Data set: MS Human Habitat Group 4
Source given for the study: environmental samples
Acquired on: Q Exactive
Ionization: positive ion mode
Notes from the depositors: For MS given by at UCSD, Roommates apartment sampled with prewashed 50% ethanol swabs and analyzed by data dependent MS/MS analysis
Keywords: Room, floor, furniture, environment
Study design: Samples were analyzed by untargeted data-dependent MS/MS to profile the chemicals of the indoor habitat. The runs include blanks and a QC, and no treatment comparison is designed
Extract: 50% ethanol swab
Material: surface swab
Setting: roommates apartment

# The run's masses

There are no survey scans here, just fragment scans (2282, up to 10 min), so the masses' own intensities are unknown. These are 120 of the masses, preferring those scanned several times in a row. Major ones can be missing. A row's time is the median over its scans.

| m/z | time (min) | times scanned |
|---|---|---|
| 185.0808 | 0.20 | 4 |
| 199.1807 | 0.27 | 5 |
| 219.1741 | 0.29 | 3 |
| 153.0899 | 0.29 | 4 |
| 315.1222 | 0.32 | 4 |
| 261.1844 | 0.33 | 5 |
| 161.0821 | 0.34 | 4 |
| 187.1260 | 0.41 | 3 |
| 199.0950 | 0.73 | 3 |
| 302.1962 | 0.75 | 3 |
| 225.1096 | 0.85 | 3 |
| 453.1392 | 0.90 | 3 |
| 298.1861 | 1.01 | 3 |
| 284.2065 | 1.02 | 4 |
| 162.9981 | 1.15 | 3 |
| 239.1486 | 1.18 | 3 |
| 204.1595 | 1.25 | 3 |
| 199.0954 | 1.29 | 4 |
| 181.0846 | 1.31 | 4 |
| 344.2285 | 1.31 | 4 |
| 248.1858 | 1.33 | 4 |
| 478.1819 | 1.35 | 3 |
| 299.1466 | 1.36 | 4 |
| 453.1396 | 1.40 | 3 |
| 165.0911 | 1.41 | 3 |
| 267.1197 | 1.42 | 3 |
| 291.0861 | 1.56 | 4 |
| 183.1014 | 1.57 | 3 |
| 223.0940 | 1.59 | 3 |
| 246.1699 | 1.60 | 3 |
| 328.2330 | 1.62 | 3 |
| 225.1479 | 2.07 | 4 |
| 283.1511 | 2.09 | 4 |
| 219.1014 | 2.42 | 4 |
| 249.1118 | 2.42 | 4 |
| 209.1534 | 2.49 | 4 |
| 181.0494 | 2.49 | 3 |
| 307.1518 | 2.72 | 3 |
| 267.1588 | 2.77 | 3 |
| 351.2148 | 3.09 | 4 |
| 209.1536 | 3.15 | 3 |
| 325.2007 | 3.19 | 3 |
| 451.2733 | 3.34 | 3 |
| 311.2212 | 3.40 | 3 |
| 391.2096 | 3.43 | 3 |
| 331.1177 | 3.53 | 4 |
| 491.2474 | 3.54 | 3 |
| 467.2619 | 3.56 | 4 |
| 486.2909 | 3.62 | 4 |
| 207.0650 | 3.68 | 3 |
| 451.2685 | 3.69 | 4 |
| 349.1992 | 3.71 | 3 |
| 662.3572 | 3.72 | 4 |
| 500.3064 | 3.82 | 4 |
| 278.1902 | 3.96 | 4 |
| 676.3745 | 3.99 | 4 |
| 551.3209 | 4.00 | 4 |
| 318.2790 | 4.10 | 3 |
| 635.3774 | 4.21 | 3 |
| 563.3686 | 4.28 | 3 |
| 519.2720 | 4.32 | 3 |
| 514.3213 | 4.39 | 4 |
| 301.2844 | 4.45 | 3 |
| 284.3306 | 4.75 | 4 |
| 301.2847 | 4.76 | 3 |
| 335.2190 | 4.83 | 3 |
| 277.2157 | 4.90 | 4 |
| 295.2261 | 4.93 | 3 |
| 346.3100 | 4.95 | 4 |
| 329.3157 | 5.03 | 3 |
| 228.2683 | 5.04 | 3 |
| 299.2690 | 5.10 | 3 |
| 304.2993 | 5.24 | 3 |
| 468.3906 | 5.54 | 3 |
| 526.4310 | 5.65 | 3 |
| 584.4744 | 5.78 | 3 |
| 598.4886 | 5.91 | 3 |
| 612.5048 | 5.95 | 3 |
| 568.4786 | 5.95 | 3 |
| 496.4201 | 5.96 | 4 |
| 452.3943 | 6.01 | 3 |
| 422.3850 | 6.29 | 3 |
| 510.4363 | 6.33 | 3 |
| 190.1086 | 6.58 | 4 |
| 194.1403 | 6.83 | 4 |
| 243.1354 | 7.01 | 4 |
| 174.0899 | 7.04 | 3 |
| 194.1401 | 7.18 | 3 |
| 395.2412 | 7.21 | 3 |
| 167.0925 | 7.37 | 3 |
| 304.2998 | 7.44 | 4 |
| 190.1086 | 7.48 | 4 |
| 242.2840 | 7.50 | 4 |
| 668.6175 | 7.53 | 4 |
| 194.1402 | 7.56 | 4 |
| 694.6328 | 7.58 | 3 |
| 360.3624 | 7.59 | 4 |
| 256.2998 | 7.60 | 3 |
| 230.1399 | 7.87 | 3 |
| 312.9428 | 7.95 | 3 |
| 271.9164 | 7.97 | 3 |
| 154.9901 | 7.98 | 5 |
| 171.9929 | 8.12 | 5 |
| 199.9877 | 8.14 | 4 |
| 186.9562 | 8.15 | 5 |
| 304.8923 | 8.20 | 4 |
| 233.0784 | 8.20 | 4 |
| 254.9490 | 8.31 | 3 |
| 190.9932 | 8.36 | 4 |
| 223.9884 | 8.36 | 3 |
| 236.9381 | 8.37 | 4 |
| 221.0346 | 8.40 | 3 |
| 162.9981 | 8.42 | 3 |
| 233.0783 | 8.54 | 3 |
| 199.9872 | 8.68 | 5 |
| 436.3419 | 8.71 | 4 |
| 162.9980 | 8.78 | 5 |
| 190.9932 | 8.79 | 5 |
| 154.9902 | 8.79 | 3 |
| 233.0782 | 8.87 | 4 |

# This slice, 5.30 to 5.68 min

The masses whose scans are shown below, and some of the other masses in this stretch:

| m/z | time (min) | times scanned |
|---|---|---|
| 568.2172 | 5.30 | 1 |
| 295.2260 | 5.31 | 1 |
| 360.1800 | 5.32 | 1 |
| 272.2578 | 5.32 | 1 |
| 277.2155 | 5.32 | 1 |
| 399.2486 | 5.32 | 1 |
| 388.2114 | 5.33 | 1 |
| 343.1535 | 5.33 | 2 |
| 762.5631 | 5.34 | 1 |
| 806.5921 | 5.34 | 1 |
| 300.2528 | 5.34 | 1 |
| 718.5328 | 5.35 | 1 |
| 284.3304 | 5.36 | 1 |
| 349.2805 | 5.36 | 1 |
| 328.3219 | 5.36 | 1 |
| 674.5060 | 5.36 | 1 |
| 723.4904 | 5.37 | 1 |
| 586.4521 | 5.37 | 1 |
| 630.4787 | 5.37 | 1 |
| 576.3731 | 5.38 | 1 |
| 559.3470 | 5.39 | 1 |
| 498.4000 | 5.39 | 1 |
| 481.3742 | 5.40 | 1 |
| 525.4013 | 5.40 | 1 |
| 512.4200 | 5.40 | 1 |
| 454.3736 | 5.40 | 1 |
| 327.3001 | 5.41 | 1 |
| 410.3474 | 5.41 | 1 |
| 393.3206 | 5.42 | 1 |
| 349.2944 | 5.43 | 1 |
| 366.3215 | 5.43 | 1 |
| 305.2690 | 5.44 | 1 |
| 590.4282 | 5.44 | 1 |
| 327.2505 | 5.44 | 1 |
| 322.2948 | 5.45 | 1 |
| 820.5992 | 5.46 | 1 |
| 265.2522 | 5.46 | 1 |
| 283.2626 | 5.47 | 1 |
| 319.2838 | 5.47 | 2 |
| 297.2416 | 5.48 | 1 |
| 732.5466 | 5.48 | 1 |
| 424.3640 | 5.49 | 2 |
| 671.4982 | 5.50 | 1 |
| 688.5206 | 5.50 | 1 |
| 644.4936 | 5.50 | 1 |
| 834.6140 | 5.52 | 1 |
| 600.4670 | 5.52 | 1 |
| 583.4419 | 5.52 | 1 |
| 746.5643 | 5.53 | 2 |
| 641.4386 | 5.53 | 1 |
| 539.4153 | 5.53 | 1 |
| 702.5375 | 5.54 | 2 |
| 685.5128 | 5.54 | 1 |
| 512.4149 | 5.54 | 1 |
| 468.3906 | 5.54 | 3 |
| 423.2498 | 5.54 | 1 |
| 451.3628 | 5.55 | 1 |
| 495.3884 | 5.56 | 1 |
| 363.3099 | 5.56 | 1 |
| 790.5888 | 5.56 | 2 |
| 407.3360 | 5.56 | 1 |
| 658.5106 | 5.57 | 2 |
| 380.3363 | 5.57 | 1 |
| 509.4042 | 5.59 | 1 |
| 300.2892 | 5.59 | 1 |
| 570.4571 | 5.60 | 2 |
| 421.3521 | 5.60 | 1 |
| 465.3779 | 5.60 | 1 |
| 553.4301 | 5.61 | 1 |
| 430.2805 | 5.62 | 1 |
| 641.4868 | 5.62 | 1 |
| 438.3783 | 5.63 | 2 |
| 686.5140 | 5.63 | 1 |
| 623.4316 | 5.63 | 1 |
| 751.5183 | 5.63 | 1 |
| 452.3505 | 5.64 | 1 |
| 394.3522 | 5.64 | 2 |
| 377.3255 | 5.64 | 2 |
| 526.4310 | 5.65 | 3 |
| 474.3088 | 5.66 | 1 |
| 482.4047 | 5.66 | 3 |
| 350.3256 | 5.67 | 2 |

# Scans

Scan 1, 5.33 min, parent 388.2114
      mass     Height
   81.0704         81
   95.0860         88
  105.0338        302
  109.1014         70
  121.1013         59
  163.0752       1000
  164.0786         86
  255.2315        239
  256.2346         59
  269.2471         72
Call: Composition C22H30NO5+; not identified further. (p = 0.98).
Peak assignments: 163.0752 C10H11O2+ | 121.1013 C9H13+ | 109.1014 C8H13+ | 105.0338 C7H5O+ | 95.0860 C7H11+ | 81.0704 C6H9+

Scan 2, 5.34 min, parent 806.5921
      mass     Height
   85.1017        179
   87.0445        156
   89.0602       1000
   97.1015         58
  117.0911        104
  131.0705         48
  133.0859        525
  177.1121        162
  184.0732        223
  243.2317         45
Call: Fragments with one fitting formula: 133.0859 C6H13O3+, 117.0911 C6H13O2+, 97.1015 C7H13+, 89.0602 C4H9O2+, 87.0445 C4H7O2+, 85.1017 C6H13+. No formula scored well. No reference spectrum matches.

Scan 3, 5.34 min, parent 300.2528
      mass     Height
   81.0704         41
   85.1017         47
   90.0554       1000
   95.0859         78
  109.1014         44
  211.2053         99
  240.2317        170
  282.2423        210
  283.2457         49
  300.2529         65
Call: Ion C17H34NO3+, likely [M+H]+ of C17H33NO3; structure open. (p = 0.99). Class: Carboxylic acids and derivatives.
Structure candidates for C17H33NO3 [M+H]+, most likely first: 3-(tetradecanoylamino)propanoic acid, CCCCCCCCCCCCCC(=O)NCCC(=O)O: 0.38 | none of these: 0.62
Peak assignments: 300.2529 C17H34NO3+ (precursor) | 282.2423 C17H32NO2+ (H2O lost) | 240.2317 C15H30NO+ (C2H4O2 lost) | 211.2053 C14H27O+ (C3H7NO2 lost) | 109.1014 C8H13+ | 95.0859 C7H11+ | 90.0554 C3H8NO2+ | 85.1017 C6H13+ | 81.0704 C6H9+

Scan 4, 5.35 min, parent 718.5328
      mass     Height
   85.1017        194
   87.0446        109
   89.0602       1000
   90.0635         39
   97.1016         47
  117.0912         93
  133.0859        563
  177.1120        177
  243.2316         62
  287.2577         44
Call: Tentatively CCCCCCCCCCCOCCOCCOCCOCCOCCOCCOCCOCCOCCOCCOCCOCCO or a related isomer (C35H72O13, [M+NH4]+). This scan alone may not settle the call. (p = 0.51).
Structure candidates for C35H72O13 [M+NH4]+, most likely first: CCCCCCCCCCCOCCOCCOCCOCCOCCOCCOCCOCCOCCOCCOCCOCCO: 0.39 | none of these: 0.61
Peak assignments: 287.2577 C17H35O3+ | 243.2316 C15H31O2+ | 177.1120 C8H17O4+ | 133.0859 C6H13O3+ | 117.0912 C6H13O2+ | 97.1016 C7H13+ | 89.0602 C4H9O2+ | 87.0446 C4H7O2+ | 85.1017 C6H13+

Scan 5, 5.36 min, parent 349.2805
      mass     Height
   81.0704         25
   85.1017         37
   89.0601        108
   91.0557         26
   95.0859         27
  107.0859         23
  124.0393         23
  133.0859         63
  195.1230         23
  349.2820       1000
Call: Tentative composition C19H38N2NaO2+. Another ion of the same compound would help confirm this.

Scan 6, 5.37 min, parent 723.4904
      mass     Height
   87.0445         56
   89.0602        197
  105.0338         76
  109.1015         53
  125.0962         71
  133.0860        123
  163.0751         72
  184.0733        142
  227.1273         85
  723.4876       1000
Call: Appears at about the same time as scan 4, and together they fit one molecule, C35H72O13, as [M+NH4]+ there and [M+Na]+ here. Going by this scan only: Fragments with one fitting formula: 133.0860 C6H13O3+, 125.0962 C8H13O+, 109.1015 C8H13+, 89.0602 C4H9O2+, 87.0445 C4H7O2+. Formula candidates: C36H72N2O10P+ 0.39. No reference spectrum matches.

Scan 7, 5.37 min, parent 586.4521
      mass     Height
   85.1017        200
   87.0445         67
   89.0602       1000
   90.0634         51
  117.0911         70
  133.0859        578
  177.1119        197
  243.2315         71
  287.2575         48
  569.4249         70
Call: Tentatively CCCCCCCCCCCOCCOCCOCCOCCOCCOCCOCCOCCOCCO or a related isomer (C29H60O10, [M+NH4]+). (p = 0.60).
Peak assignments: 569.4249 C29H61O10+ (NH3 lost) | 287.2575 C17H35O3+ | 243.2315 C15H31O2+ | 177.1119 C8H17O4+ | 133.0859 C6H13O3+ | 117.0911 C6H13O2+ | 89.0602 C4H9O2+ | 87.0445 C4H7O2+ | 85.1017 C6H13+

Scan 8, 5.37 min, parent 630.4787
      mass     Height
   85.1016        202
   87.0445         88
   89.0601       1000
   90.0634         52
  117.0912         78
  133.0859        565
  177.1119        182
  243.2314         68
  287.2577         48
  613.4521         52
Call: Tentatively CCCCCCCCCCCOCCOCCOCCOCCOCCOCCOCCOCCOCCOCCO or a related isomer (C31H64O11, [M+NH4]+). (p = 0.57).
Peak assignments: 613.4521 C31H65O11+ (NH3 lost) | 287.2577 C17H35O3+ | 243.2314 C15H31O2+ | 177.1119 C8H17O4+ | 133.0859 C6H13O3+ | 117.0912 C6H13O2+ | 89.0601 C4H9O2+ | 87.0445 C4H7O2+ | 85.1016 C6H13+

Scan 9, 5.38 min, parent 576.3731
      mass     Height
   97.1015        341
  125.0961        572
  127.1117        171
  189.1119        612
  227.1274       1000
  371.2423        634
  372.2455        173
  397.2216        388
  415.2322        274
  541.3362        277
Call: Tentative composition C29H54NO10+.
Peak assignments: 541.3362 C29H49O9+ (H2O + NH3 lost) | 415.2322 C21H35O8+ | 371.2423 C20H35O6+ | 227.1274 C12H19O4+ | 189.1119 C9H17O4+ | 127.1117 C8H15O+ | 125.0961 C8H13O+ | 97.1015 C7H13+

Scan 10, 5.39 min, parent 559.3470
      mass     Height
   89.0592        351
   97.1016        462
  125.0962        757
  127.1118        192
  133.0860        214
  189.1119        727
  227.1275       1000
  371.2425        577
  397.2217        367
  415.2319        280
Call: Tentative composition C29H51O10+.
Peak assignments: 415.2319 C21H35O8+ | 397.2217 C21H33O7+ | 371.2425 C20H35O6+ | 227.1275 C12H19O4+ | 189.1119 C9H17O4+ | 133.0860 C6H13O3+ | 127.1118 C8H15O+ | 125.0962 C8H13O+ | 97.1016 C7H13+ | 89.0592 C4H9O2+

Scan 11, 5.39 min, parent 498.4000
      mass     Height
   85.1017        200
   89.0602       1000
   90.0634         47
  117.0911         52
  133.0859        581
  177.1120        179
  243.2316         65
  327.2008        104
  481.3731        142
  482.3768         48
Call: Tentatively CCCCCCCCCCCOCCOCCOCCOCCOCCOCCOCCO or a related isomer (C25H52O8, [M+NH4]+). (p = 0.56).
Peak assignments: 481.3731 C25H53O8+ (NH3 lost) | 327.2008 C14H31O8+ | 243.2316 C15H31O2+ | 177.1120 C8H17O4+ | 133.0859 C6H13O3+ | 117.0911 C6H13O2+ | 89.0602 C4H9O2+ | 85.1017 C6H13+

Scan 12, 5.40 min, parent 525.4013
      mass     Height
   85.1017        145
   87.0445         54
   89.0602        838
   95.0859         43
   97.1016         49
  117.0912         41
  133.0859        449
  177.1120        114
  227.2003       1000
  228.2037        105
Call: Ion C27H57O9+, likely [M+H]+ of C27H56O9; structure open. (p = 0.76). Class: Organooxygen compounds.
Structure candidates for C27H56O9 [M+H]+, most likely first: CCCCCCCCCCCOCCOCCOCCOCCOCCOCCOCCOCCO: 0.28 | none of these: 0.72
Peak assignments: 227.2003 C14H27O2+ | 177.1120 C8H17O4+ | 133.0859 C6H13O3+ | 117.0912 C6H13O2+ | 97.1016 C7H13+ | 95.0859 C7H11+ | 89.0602 C4H9O2+ | 87.0445 C4H7O2+ | 85.1017 C6H13+

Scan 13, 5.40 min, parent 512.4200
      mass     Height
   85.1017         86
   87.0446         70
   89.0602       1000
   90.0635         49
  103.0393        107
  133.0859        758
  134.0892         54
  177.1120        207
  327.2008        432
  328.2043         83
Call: Fragments with one fitting formula: 133.0859 C6H13O3+, 103.0393 C4H7O3+, 89.0602 C4H9O2+, 87.0446 C4H7O2+, 85.1017 C6H13+. No formula scored well. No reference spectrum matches.

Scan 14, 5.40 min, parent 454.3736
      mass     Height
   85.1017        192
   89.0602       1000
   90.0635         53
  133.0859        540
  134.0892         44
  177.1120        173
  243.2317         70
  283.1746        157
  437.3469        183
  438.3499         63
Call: Tentatively CCCCCCCCCCCOCCOCCOCCOCCOCCOCCO or a related isomer (C23H48O7, [M+NH4]+). (p = 0.66). Class: Organooxygen compounds.
Peak assignments: 437.3469 C23H49O7+ (NH3 lost) | 283.1746 C12H27O7+ | 243.2317 C15H31O2+ | 177.1120 C8H17O4+ | 133.0859 C6H13O3+ | 89.0602 C4H9O2+ | 85.1017 C6H13+

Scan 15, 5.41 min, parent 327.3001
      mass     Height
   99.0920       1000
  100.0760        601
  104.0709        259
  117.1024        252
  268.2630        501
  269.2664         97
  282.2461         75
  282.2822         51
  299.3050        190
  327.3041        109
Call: Ion C19H39N2O2+, likely [M+H]+ of C19H38N2O2; structure open. (p = 0.84).
Peak assignments: 327.3041 C19H39N2O2+ (precursor) | 299.3050 C18H39N2O+ (CO lost) | 268.2630 C17H34NO+ (C2H5NO lost) | 117.1024 C5H13N2O+ | 104.0709 C4H10NO2+ | 100.0760 C5H10NO+ | 99.0920 C5H11N2+

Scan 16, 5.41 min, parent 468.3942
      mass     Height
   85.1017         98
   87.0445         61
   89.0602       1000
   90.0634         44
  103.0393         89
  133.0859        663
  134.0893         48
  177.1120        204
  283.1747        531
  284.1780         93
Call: Fragments with one fitting formula: 133.0859 C6H13O3+, 103.0393 C4H7O3+, 89.0602 C4H9O2+, 87.0445 C4H7O2+, 85.1017 C6H13+. No formula scored well. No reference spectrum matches.

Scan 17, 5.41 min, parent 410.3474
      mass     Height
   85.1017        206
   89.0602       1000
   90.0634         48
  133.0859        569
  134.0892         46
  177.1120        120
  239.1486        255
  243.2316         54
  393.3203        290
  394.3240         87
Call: Tentatively 2-[2-[2-[2-(2-undecoxyethoxy)ethoxy]ethoxy]ethoxy]ethanol, CCCCCCCCCCCOCCOCCOCCOCCOCCO or a related isomer (C21H44O6, [M+NH4]+). (p = 0.66).
Peak assignments: 393.3203 C21H45O6+ (NH3 lost) | 239.1486 C10H23O6+ | 85.1017 C6H13+

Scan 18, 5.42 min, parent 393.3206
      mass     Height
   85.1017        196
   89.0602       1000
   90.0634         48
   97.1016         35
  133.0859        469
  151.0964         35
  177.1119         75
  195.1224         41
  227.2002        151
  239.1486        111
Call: Comes out with scan 17, and the two masses fit one molecule, C21H44O6, as [M+NH4]+ there and [M+H]+ here. Tentatively 2-[2-[2-[2-(2-undecoxyethoxy)ethoxy]ethoxy]ethoxy]ethanol, CCCCCCCCCCCOCCOCCOCCOCCOCCO or a related isomer (C21H44O6, [M+H]+). (p = 0.51).
Peak assignments: 239.1486 C10H23O6+ | 195.1224 C8H19O5+ | 85.1017 C6H13+

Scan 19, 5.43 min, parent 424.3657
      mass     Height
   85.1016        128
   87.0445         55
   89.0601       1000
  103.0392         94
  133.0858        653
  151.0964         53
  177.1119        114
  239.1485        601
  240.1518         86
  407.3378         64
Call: Fragments with one fitting formula: 133.0858 C6H13O3+, 103.0392 C4H7O3+, 89.0601 C4H9O2+, 87.0445 C4H7O2+, 85.1016 C6H13+. No formula scored well. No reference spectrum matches.

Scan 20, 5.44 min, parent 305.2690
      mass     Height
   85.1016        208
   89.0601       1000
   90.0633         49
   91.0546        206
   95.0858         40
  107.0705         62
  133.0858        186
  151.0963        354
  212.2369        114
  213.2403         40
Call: Ion C17H37O4+, likely [M+H]+ of C17H36O4; structure open. (p = 0.98).
Structure candidates for C17H36O4 [M+H]+, most likely first: 2-[2-(2-undecoxyethoxy)ethoxy]ethanol, CCCCCCCCCCCOCCOCCOCCO: 0.47 | none of these: 0.53
Peak assignments: 151.0963 C6H15O4+ | 107.0705 C4H11O3+ | 91.0546 C7H7+ | 85.1016 C6H13+

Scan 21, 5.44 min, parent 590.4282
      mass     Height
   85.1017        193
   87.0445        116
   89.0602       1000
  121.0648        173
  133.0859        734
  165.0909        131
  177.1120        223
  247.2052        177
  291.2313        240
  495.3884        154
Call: Tentatively CCCCCCCCCc1ccc(OCCOCCOCCOCCOCCOCCOCCOCCO)cc1 or a related isomer (C31H56O9, [M+NH4]+). (p = 0.51).
Structure candidates for C31H56O9 [M+NH4]+, most likely first: CCCCCCCCCc1ccc(OCCOCCOCCOCCOCCOCCOCCOCCO)cc1: 0.34 | CCCCCCCCCc1ccccc1OCCOCCOCCOCCOCCOCCOCCOCCO: 0.07 | CCCCCCC(C)(C)c1ccc(OCCOCCOCCOCCOCCOCCOCCOCCO)cc1: 0.04 | none of these: 0.55
Peak assignments: 495.3884 C26H55O8+ (C5H5NO lost) | 291.2313 C19H31O2+ | 247.2052 C17H27O+ | 165.0909 C10H13O2+ | 121.0648 C8H9O+ | 87.0445 C4H7O2+ | 85.1017 C6H13+

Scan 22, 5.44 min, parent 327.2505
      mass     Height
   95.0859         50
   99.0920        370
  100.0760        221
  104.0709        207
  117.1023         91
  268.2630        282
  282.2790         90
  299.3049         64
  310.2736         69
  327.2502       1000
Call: Appears at about the same time as scan 20, and the two masses fit one molecule, C17H36O4, as [M+H]+ there and [M+Na]+ here. The ion is then C17H36NaO4+.

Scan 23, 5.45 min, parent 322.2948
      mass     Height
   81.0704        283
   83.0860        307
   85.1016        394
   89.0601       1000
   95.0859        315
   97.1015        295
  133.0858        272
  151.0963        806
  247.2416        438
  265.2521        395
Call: Elutes with scan 20, and together they fit one molecule, C17H36O4, as [M+H]+ there and [M+NH4]+ here. That would make the ion C17H40NO4+.
Peak assignments: 151.0963 C6H15O4+ | 97.1015 C7H13+ | 95.0859 C7H11+ | 85.1016 C6H13+ | 83.0860 C6H11+ | 81.0704 C6H9+

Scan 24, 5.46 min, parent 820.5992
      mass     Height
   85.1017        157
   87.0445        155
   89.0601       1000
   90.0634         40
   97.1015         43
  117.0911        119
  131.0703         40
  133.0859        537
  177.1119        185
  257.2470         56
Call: Tentatively CCCCCCCCCCCCOCCOCCOCCOCCOCCOCCOCCOCCOCCOCCOCCOCCOCCOCCO or a related isomer (C40H82O15, [M+NH4]+). (p = 0.55). Class: Organooxygen compounds.
Peak assignments: 257.2470 C16H33O2+ | 177.1119 C8H17O4+ | 133.0859 C6H13O3+ | 117.0911 C6H13O2+ | 97.1015 C7H13+ | 89.0601 C4H9O2+ | 87.0445 C4H7O2+ | 85.1017 C6H13+

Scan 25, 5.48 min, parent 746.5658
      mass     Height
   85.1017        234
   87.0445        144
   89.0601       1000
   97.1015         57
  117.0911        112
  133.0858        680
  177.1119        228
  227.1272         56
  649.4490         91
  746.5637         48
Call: Tentatively CCCCCCCCCCCCCOCCOCCOCCOCCOCCOCCOCCOCCOCCOCCOCCOCCO or a related isomer (C37H76O13, [M+NH4]+). (p = 0.51).
Structure candidates for C37H76O13 [M+NH4]+, most likely first: CCCCCCCCCCCCCOCCOCCOCCOCCOCCOCCOCCOCCOCCOCCOCCOCCO: 0.37 | CC(C)CCCCCCCCCCOCCOCCOCCOCCOCCOCCOCCOCCOCCOCCOCCOCCO: 0.04 | none of these: 0.59
Peak assignments: 746.5637 C37H80NO13+ (precursor) | 227.1272 C12H19O4+ | 177.1119 C8H17O4+ | 133.0858 C6H13O3+ | 117.0911 C6H13O2+ | 97.1015 C7H13+ | 89.0601 C4H9O2+ | 87.0445 C4H7O2+ | 85.1017 C6H13+

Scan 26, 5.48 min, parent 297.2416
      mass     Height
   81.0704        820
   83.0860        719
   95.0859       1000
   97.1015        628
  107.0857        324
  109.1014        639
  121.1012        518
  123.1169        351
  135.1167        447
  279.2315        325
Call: Composition C18H33O3+; not identified further. This scan alone may not settle the call. (p = 0.97).
Peak assignments: 279.2315 C18H31O2+ (H2O lost) | 135.1167 C10H15+ | 123.1169 C9H15+ | 121.1012 C9H13+ | 109.1014 C8H13+ | 107.0857 C8H11+ | 97.1015 C7H13+ | 95.0859 C7H11+ | 83.0860 C6H11+ | 81.0704 C6H9+

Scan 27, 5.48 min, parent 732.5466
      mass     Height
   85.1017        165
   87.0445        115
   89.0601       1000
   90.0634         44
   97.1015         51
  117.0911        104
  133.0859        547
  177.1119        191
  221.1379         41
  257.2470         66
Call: Tentatively CCCCCCCCCCCCOCCOCCOCCOCCOCCOCCOCCOCCOCCOCCOCCOCCO or a related isomer (C36H74O13, [M+NH4]+). (p = 0.55).
Peak assignments: 257.2470 C16H33O2+ | 221.1379 C10H21O5+ | 177.1119 C8H17O4+ | 133.0859 C6H13O3+ | 117.0911 C6H13O2+ | 97.1015 C7H13+ | 89.0601 C4H9O2+ | 87.0445 C4H7O2+ | 85.1017 C6H13+

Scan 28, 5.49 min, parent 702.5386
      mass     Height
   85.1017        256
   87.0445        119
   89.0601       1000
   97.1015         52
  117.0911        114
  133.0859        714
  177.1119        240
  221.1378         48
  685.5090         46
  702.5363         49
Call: Ion C35H76NO12+, likely [M+NH4]+ of C35H72O12; structure open. (p = 0.79).
Structure candidates for C35H72O12 [M+NH4]+, most likely first: CCCCCCCCCCCCCOCCOCCOCCOCCOCCOCCOCCOCCOCCOCCOCCO: 0.47 | CC(C)CCCCCCCCCCOCCOCCOCCOCCOCCOCCOCCOCCOCCOCCOCCO: 0.04 | none of these: 0.49
Peak assignments: 702.5363 C35H76NO12+ (precursor) | 685.5090 C35H73O12+ (NH3 lost) | 221.1378 C10H21O5+ | 177.1119 C8H17O4+ | 133.0859 C6H13O3+ | 117.0911 C6H13O2+ | 97.1015 C7H13+ | 89.0601 C4H9O2+ | 87.0445 C4H7O2+ | 85.1017 C6H13+

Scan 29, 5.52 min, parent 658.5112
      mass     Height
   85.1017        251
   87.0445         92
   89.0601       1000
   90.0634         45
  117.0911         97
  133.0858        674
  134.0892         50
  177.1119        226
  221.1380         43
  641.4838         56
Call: Tentatively C13-Alcohol-10-ethoxylate, CCCCCCCCCCCCCOCCOCCOCCOCCOCCOCCOCCOCCOCCOCCO or a related isomer (C33H68O11, [M+NH4]+). (p = 0.52).
Structure candidates for C33H68O11 [M+NH4]+, most likely first: C13-Alcohol-10-ethoxylate, CCCCCCCCCCCCCOCCOCCOCCOCCOCCOCCOCCOCCOCCOCCO: 0.41 | CC(C)CCCCCCCCCCOCCOCCOCCOCCOCCOCCOCCOCCOCCOCCO: 0.05 | none of these: 0.54
Peak assignments: 641.4838 C33H69O11+ (NH3 lost) | 221.1380 C10H21O5+ | 177.1119 C8H17O4+ | 133.0858 C6H13O3+ | 117.0911 C6H13O2+ | 89.0601 C4H9O2+ | 87.0445 C4H7O2+ | 85.1017 C6H13+

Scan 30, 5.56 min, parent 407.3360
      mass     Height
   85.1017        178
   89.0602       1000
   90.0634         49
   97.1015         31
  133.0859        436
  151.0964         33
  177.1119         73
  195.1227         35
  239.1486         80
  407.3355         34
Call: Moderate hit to Laureth-5, CCCCCCCCCCCCOCCOCCOCCOCCOCCO; C22H46O6 as [M+H]+. The formula is firmer than the structure. The spectrum does not place double bonds or branches.
Peak assignments: 407.3355 C22H47O6+ (precursor) | 239.1486 C10H23O6+ | 195.1227 C8H19O5+ | 151.0964 C6H15O4+ | 97.1015 C7H13+ | 85.1017 C6H13+

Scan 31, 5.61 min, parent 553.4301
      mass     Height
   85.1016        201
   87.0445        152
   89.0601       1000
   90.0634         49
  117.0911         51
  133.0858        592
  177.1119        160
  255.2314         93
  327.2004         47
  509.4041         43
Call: Ion C29H61O9+, likely [M+H]+ of C29H60O9; structure open. (p = 0.88).
Structure candidates for C29H60O9 [M+H]+, most likely first: CCCCCCCCCCCCCOCCOCCOCCOCCOCCOCCOCCOCCO: 0.28 | none of these: 0.72
Peak assignments: 509.4041 C27H57O8+ (C2H4O lost) | 327.2004 C14H31O8+ | 255.2314 C16H31O2+ | 177.1119 C8H17O4+ | 133.0858 C6H13O3+ | 117.0911 C6H13O2+ | 89.0601 C4H9O2+ | 87.0445 C4H7O2+ | 85.1016 C6H13+

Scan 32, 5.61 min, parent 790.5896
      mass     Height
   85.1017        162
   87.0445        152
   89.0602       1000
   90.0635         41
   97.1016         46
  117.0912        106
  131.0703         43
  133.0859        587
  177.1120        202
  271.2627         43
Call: Ion C39H84NO14+, likely [M+NH4]+ of C39H80O14; structure open. (p = 0.83).
Structure candidates for C39H80O14 [M+NH4]+, most likely first: CCCCCCCCCCCCCOCCOCCOCCOCCOCCOCCOCCOCCOCCOCCOCCOCCOCCO: 0.45 | CC(C)CCCCCCCCCCOCCOCCOCCOCCOCCOCCOCCOCCOCCOCCOCCOCCOCCO: 0.05 | none of these: 0.50
Peak assignments: 271.2627 C17H35O2+ | 177.1120 C8H17O4+ | 133.0859 C6H13O3+ | 131.0703 C6H11O3+ | 117.0912 C6H13O2+ | 97.1016 C7H13+ | 89.0602 C4H9O2+ | 87.0445 C4H7O2+ | 85.1017 C6H13+

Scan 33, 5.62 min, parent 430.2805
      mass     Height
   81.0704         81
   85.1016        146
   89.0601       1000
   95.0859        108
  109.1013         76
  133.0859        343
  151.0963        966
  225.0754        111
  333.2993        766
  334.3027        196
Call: Tentatively 2-[2-(2-tridecoxyethoxy)ethoxy]ethyl hydrogen sulfate, CCCCCCCCCCCCCOCCOCCOCCOS(=O)(=O)O or a related isomer (C19H40O7S, [M+NH4]+). (p = 0.70).
Peak assignments: 333.2993 C19H41O4+ (H3NO3S lost) | 151.0963 C6H15O4+ | 133.0859 C6H13O3+ | 109.1013 C8H13+ | 95.0859 C7H11+ | 89.0601 C4H9O2+ | 85.1016 C6H13+ | 81.0704 C6H9+

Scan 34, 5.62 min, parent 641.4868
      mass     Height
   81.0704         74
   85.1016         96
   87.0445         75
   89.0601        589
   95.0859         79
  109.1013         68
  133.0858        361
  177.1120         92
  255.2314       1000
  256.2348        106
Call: Fragments with one fitting formula: 133.0858 C6H13O3+, 109.1013 C8H13+, 95.0859 C7H11+, 89.0601 C4H9O2+, 87.0445 C4H7O2+, 85.1016 C6H13+, 81.0704 C6H9+. No formula scored well. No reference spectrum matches.

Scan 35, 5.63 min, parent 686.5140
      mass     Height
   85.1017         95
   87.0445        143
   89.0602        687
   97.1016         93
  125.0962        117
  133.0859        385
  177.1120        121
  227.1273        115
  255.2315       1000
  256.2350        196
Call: Fragments with one fitting formula: 133.0859 C6H13O3+, 125.0962 C8H13O+, 97.1016 C7H13+, 89.0602 C4H9O2+, 87.0445 C4H7O2+, 85.1017 C6H13+. No formula scored well. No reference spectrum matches.

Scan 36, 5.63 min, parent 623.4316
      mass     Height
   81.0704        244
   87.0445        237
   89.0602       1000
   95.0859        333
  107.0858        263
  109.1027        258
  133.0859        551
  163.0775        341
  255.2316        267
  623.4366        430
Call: Tentative composition C39H59O6+. This scan alone may not settle the call. (p = 0.81).
Peak assignments: 623.4366 C39H59O6+ (precursor) | 255.2316 C16H31O2+ | 107.0858 C8H11+ | 95.0859 C7H11+ | 87.0445 C4H7O2+ | 81.0704 C6H9+

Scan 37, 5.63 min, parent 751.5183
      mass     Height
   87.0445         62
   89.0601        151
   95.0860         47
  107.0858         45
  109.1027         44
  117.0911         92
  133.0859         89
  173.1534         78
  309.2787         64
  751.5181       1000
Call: Tentative composition C37H76NaO13+. Another ion of the same compound would help confirm this. (p = 0.68).
Peak assignments: 751.5181 C37H76NaO13+ (precursor) | 309.2787 C20H37O2+ | 173.1534 C10H21O2+ | 133.0859 C6H13O3+ | 117.0911 C6H13O2+ | 107.0858 C8H11+ | 95.0860 C7H11+ | 89.0601 C4H9O2+ | 87.0445 C4H7O2+

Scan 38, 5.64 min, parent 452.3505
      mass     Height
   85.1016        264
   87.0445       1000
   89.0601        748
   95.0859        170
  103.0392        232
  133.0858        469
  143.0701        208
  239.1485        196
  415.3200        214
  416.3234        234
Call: Fragments with one fitting formula: 143.0701 C7H11O3+, 133.0858 C6H13O3+, 103.0392 C4H7O3+, 95.0859 C7H11+, 89.0601 C4H9O2+, 87.0445 C4H7O2+, 85.1016 C6H13+. No formula scored well. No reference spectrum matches.

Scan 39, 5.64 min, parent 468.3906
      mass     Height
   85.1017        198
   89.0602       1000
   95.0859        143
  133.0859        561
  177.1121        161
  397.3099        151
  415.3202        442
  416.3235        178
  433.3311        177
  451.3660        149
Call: Tentative composition C24H54NO7+. This scan alone may not settle the call. (p = 0.73).
Structure candidates for C24H50O7 [M+NH4]+, most likely first: Hexaethylene glycol monododecyl ether, CCCCCCCCCCCCOCCOCCOCCOCCOCCOCCO: 0.24 | CCCCCCCCCCC(C)OCCOCCOCCOCCOCCOCCO (in silico): 0.03 | none of these: 0.73
Peak assignments: 95.0859 C7H11+ | 85.1017 C6H13+

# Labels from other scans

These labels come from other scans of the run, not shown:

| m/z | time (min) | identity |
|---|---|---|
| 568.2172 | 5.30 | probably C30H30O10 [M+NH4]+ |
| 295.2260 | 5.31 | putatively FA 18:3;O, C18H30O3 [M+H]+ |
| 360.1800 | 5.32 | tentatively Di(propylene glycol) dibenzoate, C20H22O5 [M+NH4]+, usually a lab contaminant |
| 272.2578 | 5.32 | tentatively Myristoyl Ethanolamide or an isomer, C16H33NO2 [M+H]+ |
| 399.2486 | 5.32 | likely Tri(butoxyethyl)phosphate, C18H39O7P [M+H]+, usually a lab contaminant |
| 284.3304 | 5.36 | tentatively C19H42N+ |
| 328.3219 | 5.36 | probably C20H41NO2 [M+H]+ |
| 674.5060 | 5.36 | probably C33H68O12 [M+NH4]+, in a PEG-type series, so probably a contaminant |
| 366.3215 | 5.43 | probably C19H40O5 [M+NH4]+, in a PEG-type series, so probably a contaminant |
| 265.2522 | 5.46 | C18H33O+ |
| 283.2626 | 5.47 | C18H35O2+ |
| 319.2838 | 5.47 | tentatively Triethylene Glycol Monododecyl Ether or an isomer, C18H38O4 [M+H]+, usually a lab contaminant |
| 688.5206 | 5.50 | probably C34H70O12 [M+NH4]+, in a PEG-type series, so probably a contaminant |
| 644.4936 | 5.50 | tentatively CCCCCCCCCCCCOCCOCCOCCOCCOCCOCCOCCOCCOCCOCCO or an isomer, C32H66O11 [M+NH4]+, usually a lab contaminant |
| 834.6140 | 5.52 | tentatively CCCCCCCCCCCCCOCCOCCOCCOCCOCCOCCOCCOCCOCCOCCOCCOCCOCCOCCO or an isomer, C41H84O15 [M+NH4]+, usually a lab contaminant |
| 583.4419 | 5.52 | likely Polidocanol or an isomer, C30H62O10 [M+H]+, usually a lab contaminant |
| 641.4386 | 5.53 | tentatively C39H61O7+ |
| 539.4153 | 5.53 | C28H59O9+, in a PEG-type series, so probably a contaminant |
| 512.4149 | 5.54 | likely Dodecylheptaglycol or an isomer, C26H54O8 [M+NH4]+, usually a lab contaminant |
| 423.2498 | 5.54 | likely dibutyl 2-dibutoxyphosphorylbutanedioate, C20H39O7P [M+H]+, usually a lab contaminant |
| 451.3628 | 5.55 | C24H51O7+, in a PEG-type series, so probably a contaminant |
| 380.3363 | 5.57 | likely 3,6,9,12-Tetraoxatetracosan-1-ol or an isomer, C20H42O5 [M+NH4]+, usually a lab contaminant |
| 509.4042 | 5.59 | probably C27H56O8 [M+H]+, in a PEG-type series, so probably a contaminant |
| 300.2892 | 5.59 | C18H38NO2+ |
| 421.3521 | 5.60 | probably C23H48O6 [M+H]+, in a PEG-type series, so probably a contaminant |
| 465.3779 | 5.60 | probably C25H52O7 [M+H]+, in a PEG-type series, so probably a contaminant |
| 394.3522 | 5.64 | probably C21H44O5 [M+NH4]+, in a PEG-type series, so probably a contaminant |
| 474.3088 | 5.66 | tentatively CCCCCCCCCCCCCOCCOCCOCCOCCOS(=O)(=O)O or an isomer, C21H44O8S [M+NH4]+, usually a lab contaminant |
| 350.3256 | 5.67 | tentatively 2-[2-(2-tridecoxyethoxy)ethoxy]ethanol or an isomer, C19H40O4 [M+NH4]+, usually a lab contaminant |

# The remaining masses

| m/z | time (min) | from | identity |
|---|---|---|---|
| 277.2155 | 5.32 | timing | probably [M+H-H2O]+ of the molecule that gives 295.2260 (putatively FA 18:3;O) |
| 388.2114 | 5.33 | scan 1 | C22H30NO5+ |
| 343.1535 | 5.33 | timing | probably [M+H]+ of the molecule that gives 360.1800 (tentatively Di(propylene glycol) dibenzoate), usually a lab contaminant |
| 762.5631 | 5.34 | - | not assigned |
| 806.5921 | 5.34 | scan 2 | not assigned |
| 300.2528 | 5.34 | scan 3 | probably C17H33NO3 [M+H]+ |
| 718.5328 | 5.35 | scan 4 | tentatively CCCCCCCCCCCOCCOCCOCCOCCOCCOCCOCCOCCOCCOCCOCCOCCO or an isomer, C35H72O13 [M+NH4]+, usually a lab contaminant |
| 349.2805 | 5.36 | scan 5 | tentatively C19H38N2NaO2+ |
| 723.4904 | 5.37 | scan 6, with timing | probably [M+Na]+ of the molecule that gives 718.5328 (C35H72O13), usually a lab contaminant |
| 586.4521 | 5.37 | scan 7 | tentatively CCCCCCCCCCCOCCOCCOCCOCCOCCOCCOCCOCCOCCO or an isomer, C29H60O10 [M+NH4]+, usually a lab contaminant |
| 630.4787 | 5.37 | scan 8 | tentatively CCCCCCCCCCCOCCOCCOCCOCCOCCOCCOCCOCCOCCOCCO or an isomer, C31H64O11 [M+NH4]+, usually a lab contaminant |
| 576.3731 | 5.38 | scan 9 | tentatively C29H54NO10+ |
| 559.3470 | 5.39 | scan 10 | tentatively C29H51O10+ |
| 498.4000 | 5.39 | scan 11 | tentatively CCCCCCCCCCCOCCOCCOCCOCCOCCOCCOCCO or an isomer, C25H52O8 [M+NH4]+, usually a lab contaminant |
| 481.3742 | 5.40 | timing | probably [M+H]+ of the molecule that gives 498.4000 (tentatively CCCCCCCCCCCOCCOCCOCCOCCOCCOCCOCCO or an isomer), usually a lab contaminant |
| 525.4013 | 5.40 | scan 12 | probably C27H56O9 [M+H]+, in a PEG-type series, so probably a contaminant |
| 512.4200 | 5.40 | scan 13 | not assigned |
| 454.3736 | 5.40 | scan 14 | tentatively CCCCCCCCCCCOCCOCCOCCOCCOCCOCCO or an isomer, C23H48O7 [M+NH4]+, usually a lab contaminant |
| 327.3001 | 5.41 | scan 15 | probably C19H38N2O2 [M+H]+ |
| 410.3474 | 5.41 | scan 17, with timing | probably [M+NH4]+ of the molecule that gives 393.3206 (C21H44O6), usually a lab contaminant |
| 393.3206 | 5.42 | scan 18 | tentatively 2-[2-[2-[2-(2-undecoxyethoxy)ethoxy]ethoxy]ethoxy]ethanol or an isomer, C21H44O6 [M+H]+, usually a lab contaminant |
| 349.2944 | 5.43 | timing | probably [M+H]+ of the molecule that gives 366.3215 (C19H40O5), in a PEG-type series, so probably a contaminant |
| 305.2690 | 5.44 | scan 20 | probably C17H36O4 [M+H]+, in a PEG-type series, so probably a contaminant |
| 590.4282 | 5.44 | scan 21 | tentatively CCCCCCCCCc1ccc(OCCOCCOCCOCCOCCOCCOCCOCCO)cc1 or an isomer, C31H56O9 [M+NH4]+, usually a lab contaminant |
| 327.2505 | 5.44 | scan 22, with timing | probably [M+Na]+ of the molecule that gives 305.2690 (C17H36O4), in a PEG-type series, so probably a contaminant |
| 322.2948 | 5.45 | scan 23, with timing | probably [M+NH4]+ of the molecule that gives 305.2690 (C17H36O4), in a PEG-type series, so probably a contaminant |
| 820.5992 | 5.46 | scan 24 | tentatively CCCCCCCCCCCCOCCOCCOCCOCCOCCOCCOCCOCCOCCOCCOCCOCCOCCOCCO or an isomer, C40H82O15 [M+NH4]+, usually a lab contaminant |
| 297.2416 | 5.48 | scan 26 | probably C18H33O3+ |
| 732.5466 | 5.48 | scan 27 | tentatively CCCCCCCCCCCCOCCOCCOCCOCCOCCOCCOCCOCCOCCOCCOCCOCCO or an isomer, C36H74O13 [M+NH4]+, usually a lab contaminant |
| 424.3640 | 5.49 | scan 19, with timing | probably [M+NH4]+ of the molecule that gives 407.3360 (tentatively Laureth-5 or an isomer), usually a lab contaminant |
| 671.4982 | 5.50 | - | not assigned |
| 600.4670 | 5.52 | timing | probably [M+NH4]+ of the molecule that gives 583.4419 (likely Polidocanol or an isomer), usually a lab contaminant |
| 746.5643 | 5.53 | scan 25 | tentatively CCCCCCCCCCCCCOCCOCCOCCOCCOCCOCCOCCOCCOCCOCCOCCOCCO or an isomer, C37H76O13 [M+NH4]+, usually a lab contaminant |
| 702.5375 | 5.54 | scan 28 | probably C35H72O12 [M+NH4]+ |
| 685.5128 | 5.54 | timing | probably [M+H]+ of the molecule that gives 702.5375 (C35H72O12) |
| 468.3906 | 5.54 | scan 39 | tentatively C24H54NO7+ |
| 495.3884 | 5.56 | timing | probably [M+H]+ of the molecule that gives 512.4149 (likely Dodecylheptaglycol or an isomer), usually a lab contaminant |
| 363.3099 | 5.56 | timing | probably [M+H]+ of the molecule that gives 380.3363 (likely 3,6,9,12-Tetraoxatetracosan-1-ol or an isomer), usually a lab contaminant |
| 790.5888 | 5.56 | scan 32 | probably C39H80O14 [M+NH4]+ |
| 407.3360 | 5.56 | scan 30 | tentatively Laureth-5 or an isomer, C22H46O6 [M+H]+, usually a lab contaminant |
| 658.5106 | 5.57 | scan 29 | tentatively C13-Alcohol-10-ethoxylate or an isomer, C33H68O11 [M+NH4]+, usually a lab contaminant |
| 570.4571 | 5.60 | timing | probably [M+NH4]+ of the molecule that gives 553.4301 (C29H60O9), in a PEG-type series, so probably a contaminant |
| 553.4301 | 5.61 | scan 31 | probably C29H60O9 [M+H]+, in a PEG-type series, so probably a contaminant |
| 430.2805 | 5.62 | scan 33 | tentatively 2-[2-(2-tridecoxyethoxy)ethoxy]ethyl hydrogen sulfate or an isomer, C19H40O7S [M+NH4]+, usually a lab contaminant |
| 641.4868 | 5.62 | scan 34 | not assigned |
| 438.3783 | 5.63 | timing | probably [M+NH4]+ of the molecule that gives 421.3521 (C23H48O6), in a PEG-type series, so probably a contaminant |
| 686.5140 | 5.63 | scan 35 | not assigned |
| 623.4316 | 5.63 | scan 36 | tentatively C39H59O6+ |
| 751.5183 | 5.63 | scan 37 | tentatively C37H76NaO13+ |
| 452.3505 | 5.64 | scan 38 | not assigned |
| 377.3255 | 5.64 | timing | probably [M+H]+ of the molecule that gives 394.3522 (C21H44O5), in a PEG-type series, so probably a contaminant |
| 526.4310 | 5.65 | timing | probably [M+NH4]+ of the molecule that gives 509.4042 (C27H56O8), in a PEG-type series, so probably a contaminant |
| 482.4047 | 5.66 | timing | probably [M+NH4]+ of the molecule that gives 465.3779 (C25H52O7), in a PEG-type series, so probably a contaminant |

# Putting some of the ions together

- At 5.31 min, 2 masses probably come from one molecule, putatively FA 18:3;O (C18H30O3): 295.2260 [M+H]+ and 277.2155 [M+H-H2O]+.
- At 5.32 min, 2 masses probably come from one molecule, tentatively Di(propylene glycol) dibenzoate (C20H22O5), usually a lab contaminant: 360.1800 [M+NH4]+ and 343.1535 [M+H]+.
- At 5.35 min, 2 masses probably come from one molecule, tentatively CCCCCCCCCCCOCCOCCOCCOCCOCCOCCOCCOCCOCCOCCOCCOCCO or an isomer (C35H72O13), usually a lab contaminant: 718.5328 [M+NH4]+ and 723.4904 [M+Na]+.
- At 5.39 min, 2 masses probably come from one molecule, tentatively CCCCCCCCCCCOCCOCCOCCOCCOCCOCCOCCO or an isomer (C25H52O8), usually a lab contaminant: 498.4000 [M+NH4]+ and 481.3742 [M+H]+.
- At 5.42 min, 2 masses probably come from one molecule, tentatively 2-[2-[2-[2-(2-undecoxyethoxy)ethoxy]ethoxy]ethoxy]ethanol or an isomer (C21H44O6), usually a lab contaminant: 393.3206 [M+H]+ and 410.3474 [M+NH4]+.
- At 5.43 min, 2 masses probably come from one molecule, C19H40O5, in a PEG-type series, so probably a contaminant: 366.3215 [M+NH4]+ and 349.2944 [M+H]+.
- At 5.44 min, 3 masses probably come from one molecule, C17H36O4, in a PEG-type series, so probably a contaminant: 305.2690 [M+H]+, 327.2505 [M+Na]+ and 322.2948 [M+NH4]+.
- At 5.52 min, 2 masses probably come from one molecule, likely Polidocanol or an isomer (C30H62O10), usually a lab contaminant: 583.4419 [M+H]+ and 600.4670 [M+NH4]+.
- At 5.54 min, 2 masses probably come from one molecule, C35H72O12: 702.5375 [M+NH4]+ and 685.5128 [M+H]+.
- At 5.54 min, 2 masses probably come from one molecule, likely Dodecylheptaglycol or an isomer (C26H54O8), usually a lab contaminant: 512.4149 [M+NH4]+ and 495.3884 [M+H]+.
- At 5.56 min, 2 masses probably come from one molecule, tentatively Laureth-5 or an isomer (C22H46O6), usually a lab contaminant: 407.3360 [M+H]+ and 424.3640 [M+NH4]+.
- At 5.57 min, 2 masses probably come from one molecule, likely 3,6,9,12-Tetraoxatetracosan-1-ol or an isomer (C20H42O5), usually a lab contaminant: 380.3363 [M+NH4]+ and 363.3099 [M+H]+.
- At 5.59 min, 2 masses probably come from one molecule, C27H56O8, in a PEG-type series, so probably a contaminant: 509.4042 [M+H]+ and 526.4310 [M+NH4]+.
- At 5.60 min, 2 masses probably come from one molecule, C23H48O6, in a PEG-type series, so probably a contaminant: 421.3521 [M+H]+ and 438.3783 [M+NH4]+.
- At 5.60 min, 2 masses probably come from one molecule, C25H52O7, in a PEG-type series, so probably a contaminant: 465.3779 [M+H]+ and 482.4047 [M+NH4]+.
- At 5.61 min, 2 masses probably come from one molecule, C29H60O9, in a PEG-type series, so probably a contaminant: 553.4301 [M+H]+ and 570.4571 [M+NH4]+.
- At 5.64 min, 2 masses probably come from one molecule, C21H44O5, in a PEG-type series, so probably a contaminant: 394.3522 [M+NH4]+ and 377.3255 [M+H]+.